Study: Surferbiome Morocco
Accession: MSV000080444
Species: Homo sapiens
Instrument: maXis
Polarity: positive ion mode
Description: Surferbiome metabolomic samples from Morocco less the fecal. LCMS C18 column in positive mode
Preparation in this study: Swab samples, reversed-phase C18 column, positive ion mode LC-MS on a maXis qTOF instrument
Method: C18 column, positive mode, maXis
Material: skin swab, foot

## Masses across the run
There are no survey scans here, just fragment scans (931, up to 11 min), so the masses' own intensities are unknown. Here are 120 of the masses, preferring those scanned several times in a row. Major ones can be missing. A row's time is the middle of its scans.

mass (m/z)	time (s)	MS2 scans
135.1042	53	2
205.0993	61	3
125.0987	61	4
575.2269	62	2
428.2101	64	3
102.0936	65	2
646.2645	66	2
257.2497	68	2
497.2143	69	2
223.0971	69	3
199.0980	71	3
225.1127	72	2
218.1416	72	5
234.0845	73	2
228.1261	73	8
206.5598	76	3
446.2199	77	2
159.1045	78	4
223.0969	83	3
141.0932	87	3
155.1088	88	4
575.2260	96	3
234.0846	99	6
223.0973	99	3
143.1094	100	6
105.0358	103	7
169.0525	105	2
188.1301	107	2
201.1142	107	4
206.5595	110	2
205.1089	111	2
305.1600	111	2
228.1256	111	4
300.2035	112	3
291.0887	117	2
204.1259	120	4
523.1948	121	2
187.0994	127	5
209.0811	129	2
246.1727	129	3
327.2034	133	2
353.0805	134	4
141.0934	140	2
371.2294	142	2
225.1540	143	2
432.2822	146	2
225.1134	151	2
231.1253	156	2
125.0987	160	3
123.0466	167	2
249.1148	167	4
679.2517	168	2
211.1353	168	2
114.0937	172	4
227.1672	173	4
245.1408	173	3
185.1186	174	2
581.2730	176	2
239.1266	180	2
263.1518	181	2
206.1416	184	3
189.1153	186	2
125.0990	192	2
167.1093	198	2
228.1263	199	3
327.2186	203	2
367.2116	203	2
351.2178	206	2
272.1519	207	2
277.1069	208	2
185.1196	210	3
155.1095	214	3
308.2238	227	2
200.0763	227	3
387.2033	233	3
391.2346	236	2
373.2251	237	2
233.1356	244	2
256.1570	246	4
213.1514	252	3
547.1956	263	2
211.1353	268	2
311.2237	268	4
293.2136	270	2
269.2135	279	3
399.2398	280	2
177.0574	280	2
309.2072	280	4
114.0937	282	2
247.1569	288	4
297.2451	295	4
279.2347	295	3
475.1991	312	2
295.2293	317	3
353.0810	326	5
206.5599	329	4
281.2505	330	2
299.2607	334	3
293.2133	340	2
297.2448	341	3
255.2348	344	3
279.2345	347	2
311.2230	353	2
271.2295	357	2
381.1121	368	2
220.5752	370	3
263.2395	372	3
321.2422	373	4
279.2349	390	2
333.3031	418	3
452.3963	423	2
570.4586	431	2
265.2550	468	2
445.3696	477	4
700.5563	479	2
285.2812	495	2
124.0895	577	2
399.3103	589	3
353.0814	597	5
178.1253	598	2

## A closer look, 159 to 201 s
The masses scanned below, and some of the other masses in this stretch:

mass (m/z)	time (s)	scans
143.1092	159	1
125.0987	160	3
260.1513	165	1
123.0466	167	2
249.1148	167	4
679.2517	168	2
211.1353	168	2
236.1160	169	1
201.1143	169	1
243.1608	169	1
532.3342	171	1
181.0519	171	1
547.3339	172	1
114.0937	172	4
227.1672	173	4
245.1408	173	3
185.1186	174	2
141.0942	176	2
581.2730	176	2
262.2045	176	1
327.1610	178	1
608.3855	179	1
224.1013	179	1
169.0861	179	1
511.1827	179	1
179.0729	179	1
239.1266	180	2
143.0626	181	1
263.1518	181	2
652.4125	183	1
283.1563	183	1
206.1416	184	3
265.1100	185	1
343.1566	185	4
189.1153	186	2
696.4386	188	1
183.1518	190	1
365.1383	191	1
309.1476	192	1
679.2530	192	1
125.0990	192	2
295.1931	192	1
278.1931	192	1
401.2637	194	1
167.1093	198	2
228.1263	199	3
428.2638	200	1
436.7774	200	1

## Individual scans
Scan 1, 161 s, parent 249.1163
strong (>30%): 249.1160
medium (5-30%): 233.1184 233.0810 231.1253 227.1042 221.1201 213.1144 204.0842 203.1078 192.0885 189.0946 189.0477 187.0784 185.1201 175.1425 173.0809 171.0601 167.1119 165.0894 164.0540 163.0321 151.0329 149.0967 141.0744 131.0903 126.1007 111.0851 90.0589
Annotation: Best ion formula, uncertain: C14H17O4+. This scan alone may not settle the call.

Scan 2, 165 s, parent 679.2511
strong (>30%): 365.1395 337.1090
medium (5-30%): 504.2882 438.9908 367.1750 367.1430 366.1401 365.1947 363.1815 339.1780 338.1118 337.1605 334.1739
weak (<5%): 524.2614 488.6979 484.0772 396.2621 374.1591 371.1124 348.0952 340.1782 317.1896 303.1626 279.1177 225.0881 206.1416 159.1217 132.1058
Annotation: Best ion formula, uncertain: C35H35N8O5S+.
Assigned peaks:
  159.1217 C9H19S+
  484.0772 C24H14N5O5S+
Chance of each structure for C35H34N8O5S [M+H]+:
  0.23 [C-]#[N+]C(=Cc1cc2c(s1)-c1ccc(N(C)CCOC(=O)NCc3ccc(COc4nc(N)nc5nc[nH]c45)cc3)cc1C2(C)C)C(=O)OC
  0.08 COC(=O)C(C#N)=Cc1cc2c(s1)-c1ccc(N(C)CCOC(=O)NCc3ccc(COc4nc(N)nc5nc[nH]c45)cc3)cc1C2(C)C
  0.69 something else

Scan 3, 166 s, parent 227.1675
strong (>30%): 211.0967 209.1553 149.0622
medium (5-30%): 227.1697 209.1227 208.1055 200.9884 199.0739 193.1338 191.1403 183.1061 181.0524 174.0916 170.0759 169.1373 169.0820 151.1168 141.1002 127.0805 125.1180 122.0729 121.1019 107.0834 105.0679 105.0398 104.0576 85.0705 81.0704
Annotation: Composition C13H23O3+; not identified further. This scan alone may not settle the call. Much of the strong signal is not assigned to this ion.

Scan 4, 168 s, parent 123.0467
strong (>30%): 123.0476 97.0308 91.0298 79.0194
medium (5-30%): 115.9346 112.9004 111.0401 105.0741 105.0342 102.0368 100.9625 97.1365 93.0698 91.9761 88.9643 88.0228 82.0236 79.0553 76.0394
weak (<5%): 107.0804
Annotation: Low-mass fragments fit 97.0308 C5H5O2+, 79.0553 C6H7+.

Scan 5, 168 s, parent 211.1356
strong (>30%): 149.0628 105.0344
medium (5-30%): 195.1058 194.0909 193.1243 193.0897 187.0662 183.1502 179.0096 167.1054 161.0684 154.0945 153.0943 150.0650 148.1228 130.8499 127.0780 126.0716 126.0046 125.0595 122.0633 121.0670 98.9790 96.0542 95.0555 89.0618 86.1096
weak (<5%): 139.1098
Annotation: Best ion formula, uncertain: C12H19O3+. This scan alone may not settle the call. Much of the strong signal is not assigned to this ion.

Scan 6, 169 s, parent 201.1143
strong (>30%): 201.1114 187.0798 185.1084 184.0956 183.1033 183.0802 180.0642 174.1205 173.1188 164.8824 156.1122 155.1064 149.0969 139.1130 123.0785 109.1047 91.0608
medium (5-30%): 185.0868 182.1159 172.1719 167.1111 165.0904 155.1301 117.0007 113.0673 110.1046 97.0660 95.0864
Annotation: Mass differences fit H2O to 183.1033, CO to 173.1188.

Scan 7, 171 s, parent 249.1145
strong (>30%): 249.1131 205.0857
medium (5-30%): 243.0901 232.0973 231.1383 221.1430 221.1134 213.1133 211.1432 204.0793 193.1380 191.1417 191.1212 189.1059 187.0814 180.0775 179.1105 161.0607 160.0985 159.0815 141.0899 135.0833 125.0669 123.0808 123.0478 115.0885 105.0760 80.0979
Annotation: Best ion formula, uncertain: C14H17O4+. Much of the strong signal is not assigned to this ion.

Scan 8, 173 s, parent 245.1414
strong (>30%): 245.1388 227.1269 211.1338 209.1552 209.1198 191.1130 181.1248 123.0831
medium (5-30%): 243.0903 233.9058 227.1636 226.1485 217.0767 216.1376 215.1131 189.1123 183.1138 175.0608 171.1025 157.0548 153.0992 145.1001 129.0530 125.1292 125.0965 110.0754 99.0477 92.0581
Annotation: Best ion formula, uncertain: C12H21O5+. This scan alone may not settle the call.

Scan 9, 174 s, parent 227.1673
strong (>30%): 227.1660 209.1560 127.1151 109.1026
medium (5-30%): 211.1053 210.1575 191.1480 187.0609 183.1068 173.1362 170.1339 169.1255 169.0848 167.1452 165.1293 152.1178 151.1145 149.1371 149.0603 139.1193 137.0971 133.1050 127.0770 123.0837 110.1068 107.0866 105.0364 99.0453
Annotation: Best ion formula, uncertain: C13H23O3+.

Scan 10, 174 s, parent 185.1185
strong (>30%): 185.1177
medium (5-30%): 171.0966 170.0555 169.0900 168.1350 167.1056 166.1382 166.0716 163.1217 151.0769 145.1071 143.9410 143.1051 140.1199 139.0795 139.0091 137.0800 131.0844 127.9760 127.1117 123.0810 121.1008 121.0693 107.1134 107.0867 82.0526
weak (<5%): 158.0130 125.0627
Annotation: Best ion formula, uncertain: C10H17O3+.

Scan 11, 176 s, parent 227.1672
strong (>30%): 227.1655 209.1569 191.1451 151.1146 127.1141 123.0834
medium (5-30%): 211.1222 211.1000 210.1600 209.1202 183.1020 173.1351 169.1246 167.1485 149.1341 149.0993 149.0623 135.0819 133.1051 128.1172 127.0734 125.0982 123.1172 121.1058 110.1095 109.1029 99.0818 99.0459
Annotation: Likely formula C13H22O3 ([M+H]+, ion C13H23O3+).
Assigned peaks:
  99.0459 C5H7O2+
  99.0818 C6H11O+
  109.1029 C8H13+
  123.1172 C9H15+
  125.0982 C8H13O+
  127.1141 C8H15O+
  149.1341 C11H17+
  151.1146 C10H15O+
  169.1246 C10H17O2+
  173.1351 C13H17+
  183.1020 C10H15O3+
  191.1451 C13H19O+
  209.1569 C13H21O2+
  227.1655 precursor

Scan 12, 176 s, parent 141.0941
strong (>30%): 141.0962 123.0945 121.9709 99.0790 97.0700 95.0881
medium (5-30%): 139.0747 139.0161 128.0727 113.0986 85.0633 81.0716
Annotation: Mass differences fit CO to 113.0986, CH2O2 to 95.0881, C2H4O2 to 81.0716. Low-mass fragments fit 113.0986 C7H13O+, 95.0881 C7H11+, 81.0716 C6H9+.

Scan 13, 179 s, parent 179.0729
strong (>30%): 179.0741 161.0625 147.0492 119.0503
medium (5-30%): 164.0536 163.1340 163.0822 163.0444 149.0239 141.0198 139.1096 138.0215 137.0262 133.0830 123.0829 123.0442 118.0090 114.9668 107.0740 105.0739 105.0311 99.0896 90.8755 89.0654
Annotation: Mass differences fit H2O to 161.0625, C3H6 to 137.0262, C2H4O2 to 119.0503. Low-mass fragments fit 123.0829 C8H11O+.

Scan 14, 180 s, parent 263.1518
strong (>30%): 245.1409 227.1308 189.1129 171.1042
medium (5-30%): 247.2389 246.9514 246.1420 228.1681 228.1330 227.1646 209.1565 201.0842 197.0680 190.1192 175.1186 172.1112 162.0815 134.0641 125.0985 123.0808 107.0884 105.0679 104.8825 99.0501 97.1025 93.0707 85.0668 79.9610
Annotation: Likely formula C12H22O6 ([M+H]+, ion C12H23O6+).
Assigned peaks:
  85.0668 C5H9O+
  93.0707 C7H9+
  97.1025 C7H13+
  123.0808 C8H11O+
  125.0985 C8H13O+
  171.1042 C9H15O3+
  189.1129 C9H17O4+
  227.1308 C12H19O4+
  245.1409 C12H21O5+

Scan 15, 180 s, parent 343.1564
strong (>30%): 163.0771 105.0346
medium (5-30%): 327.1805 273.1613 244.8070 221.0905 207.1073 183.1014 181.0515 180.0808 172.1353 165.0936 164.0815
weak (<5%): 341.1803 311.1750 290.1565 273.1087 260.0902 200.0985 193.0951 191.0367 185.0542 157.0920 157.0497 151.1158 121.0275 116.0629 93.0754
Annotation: [M+H]+ of C20H22O5; best candidate, uncertain: Di(propylene glycol) dibenzoate, CC(COCC(C)OC(=O)c1ccccc1)OC(=O)c1ccccc1.
Assigned peaks:
  105.0346 C7H5O+
  157.0497 C7H9O4+
  163.0771 C10H11O2+
  165.0936 C10H13O2+
  181.0515 C9H9O4+
  183.1014 C10H15O3+
  191.0367 C10H7O4+
Chance of each structure for C20H22O5 [M+H]+:
  0.52 Di(propylene glycol) dibenzoate, CC(COCC(C)OC(=O)c1ccccc1)OC(=O)c1ccccc1
  0.08 2-(2-benzoyloxypropoxy)propyl benzoate, CC(COC(=O)c1ccccc1)OCC(C)OC(=O)c1ccccc1
  0.06 3-(3-benzoyloxypropoxy)propyl benzoate, O=C(OCCCOCCCOC(=O)c1ccccc1)c1ccccc1
  0.34 something else

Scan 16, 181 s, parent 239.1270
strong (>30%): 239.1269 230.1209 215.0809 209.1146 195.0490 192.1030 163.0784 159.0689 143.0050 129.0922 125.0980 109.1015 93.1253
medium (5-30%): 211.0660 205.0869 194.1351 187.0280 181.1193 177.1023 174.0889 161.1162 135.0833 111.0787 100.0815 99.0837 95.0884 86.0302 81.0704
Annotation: Best ion formula, uncertain: C13H19O4+. This scan alone may not settle the call. Much of the strong signal is not assigned to this ion.

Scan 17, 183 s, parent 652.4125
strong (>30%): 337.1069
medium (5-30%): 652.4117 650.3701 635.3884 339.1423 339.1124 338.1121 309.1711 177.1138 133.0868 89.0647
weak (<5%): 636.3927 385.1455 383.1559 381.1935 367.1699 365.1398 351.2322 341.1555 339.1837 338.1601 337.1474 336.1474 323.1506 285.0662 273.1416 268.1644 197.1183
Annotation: Not annotated.

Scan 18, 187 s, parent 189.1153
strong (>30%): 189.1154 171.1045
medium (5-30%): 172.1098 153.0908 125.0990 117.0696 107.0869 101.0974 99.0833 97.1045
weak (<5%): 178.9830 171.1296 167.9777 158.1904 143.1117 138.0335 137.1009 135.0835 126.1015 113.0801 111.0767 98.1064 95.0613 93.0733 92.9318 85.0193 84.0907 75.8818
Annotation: Best ion formula, uncertain: C9H17O4+.

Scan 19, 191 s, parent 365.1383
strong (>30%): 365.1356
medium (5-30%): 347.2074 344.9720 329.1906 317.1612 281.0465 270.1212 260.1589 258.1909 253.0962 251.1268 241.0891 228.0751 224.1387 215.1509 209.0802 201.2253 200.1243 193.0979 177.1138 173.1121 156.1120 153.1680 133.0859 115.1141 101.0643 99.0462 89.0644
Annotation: Composition C20H22NaO5+; not identified further. Another ion of the same compound would help confirm this.

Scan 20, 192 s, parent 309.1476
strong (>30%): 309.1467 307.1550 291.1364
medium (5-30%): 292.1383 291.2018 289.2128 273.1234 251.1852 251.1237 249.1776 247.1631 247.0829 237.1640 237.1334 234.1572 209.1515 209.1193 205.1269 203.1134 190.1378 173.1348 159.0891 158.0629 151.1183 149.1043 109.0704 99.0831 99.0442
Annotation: Best ion formula, uncertain: C15H21N2O5+. This scan alone may not settle the call.

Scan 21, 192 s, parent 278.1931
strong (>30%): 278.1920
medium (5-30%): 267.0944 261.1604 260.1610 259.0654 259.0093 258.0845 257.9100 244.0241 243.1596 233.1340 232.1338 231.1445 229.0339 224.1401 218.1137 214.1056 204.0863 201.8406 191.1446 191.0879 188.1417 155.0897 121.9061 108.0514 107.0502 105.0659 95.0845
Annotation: Best ion formula, uncertain: C20H24N+. This scan alone may not settle the call. Much of the strong signal is not assigned to this ion.

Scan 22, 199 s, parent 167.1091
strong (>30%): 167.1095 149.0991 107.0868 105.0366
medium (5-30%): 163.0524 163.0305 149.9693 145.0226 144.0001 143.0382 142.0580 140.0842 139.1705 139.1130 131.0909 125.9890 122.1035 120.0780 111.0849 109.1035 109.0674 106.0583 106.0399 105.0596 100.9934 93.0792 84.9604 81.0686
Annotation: Best ion formula, uncertain: C10H15O2+.

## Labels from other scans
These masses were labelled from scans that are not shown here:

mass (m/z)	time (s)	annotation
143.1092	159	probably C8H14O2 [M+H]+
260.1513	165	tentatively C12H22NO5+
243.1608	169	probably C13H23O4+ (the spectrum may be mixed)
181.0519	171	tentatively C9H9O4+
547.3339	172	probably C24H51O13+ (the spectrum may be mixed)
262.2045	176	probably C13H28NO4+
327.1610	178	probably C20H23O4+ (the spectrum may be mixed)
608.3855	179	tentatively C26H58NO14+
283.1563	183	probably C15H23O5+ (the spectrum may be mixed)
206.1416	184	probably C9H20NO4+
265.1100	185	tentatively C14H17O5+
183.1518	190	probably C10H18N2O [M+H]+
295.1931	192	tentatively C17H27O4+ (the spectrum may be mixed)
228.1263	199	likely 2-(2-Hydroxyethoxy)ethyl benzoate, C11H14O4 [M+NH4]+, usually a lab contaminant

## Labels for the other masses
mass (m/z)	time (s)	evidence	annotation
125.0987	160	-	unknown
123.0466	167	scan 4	unknown
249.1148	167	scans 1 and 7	tentatively C14H17O4+
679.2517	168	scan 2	tentatively C35H35N8O5S+
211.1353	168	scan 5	tentatively C12H19O3+ (the spectrum may be mixed)
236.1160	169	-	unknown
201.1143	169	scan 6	unknown
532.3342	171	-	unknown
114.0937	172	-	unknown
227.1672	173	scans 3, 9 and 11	probably C13H22O3 [M+H]+
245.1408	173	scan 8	tentatively C12H21O5+
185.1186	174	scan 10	tentatively C10H17O3+
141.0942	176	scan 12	unknown
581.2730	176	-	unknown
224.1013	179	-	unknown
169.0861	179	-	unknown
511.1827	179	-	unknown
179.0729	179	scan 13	unknown
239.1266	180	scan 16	tentatively C13H19O4+ (the spectrum may be mixed)
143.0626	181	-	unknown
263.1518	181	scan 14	probably C12H22O6 [M+H]+
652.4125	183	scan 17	unknown
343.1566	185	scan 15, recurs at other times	tentatively Di(propylene glycol) dibenzoate, C20H22O5 [M+H]+, usually a lab contaminant (perhaps background, or a peak's tail)
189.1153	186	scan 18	tentatively C9H17O4+
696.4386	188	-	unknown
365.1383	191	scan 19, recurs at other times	probably C20H22NaO5+ (perhaps background, or a peak's tail)
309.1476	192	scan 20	tentatively C15H21N2O5+
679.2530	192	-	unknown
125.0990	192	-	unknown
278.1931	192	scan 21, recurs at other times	tentatively C20H24N+ (the spectrum may be mixed) (perhaps background, or a peak's tail)
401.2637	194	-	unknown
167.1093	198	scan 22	tentatively C10H15O2+
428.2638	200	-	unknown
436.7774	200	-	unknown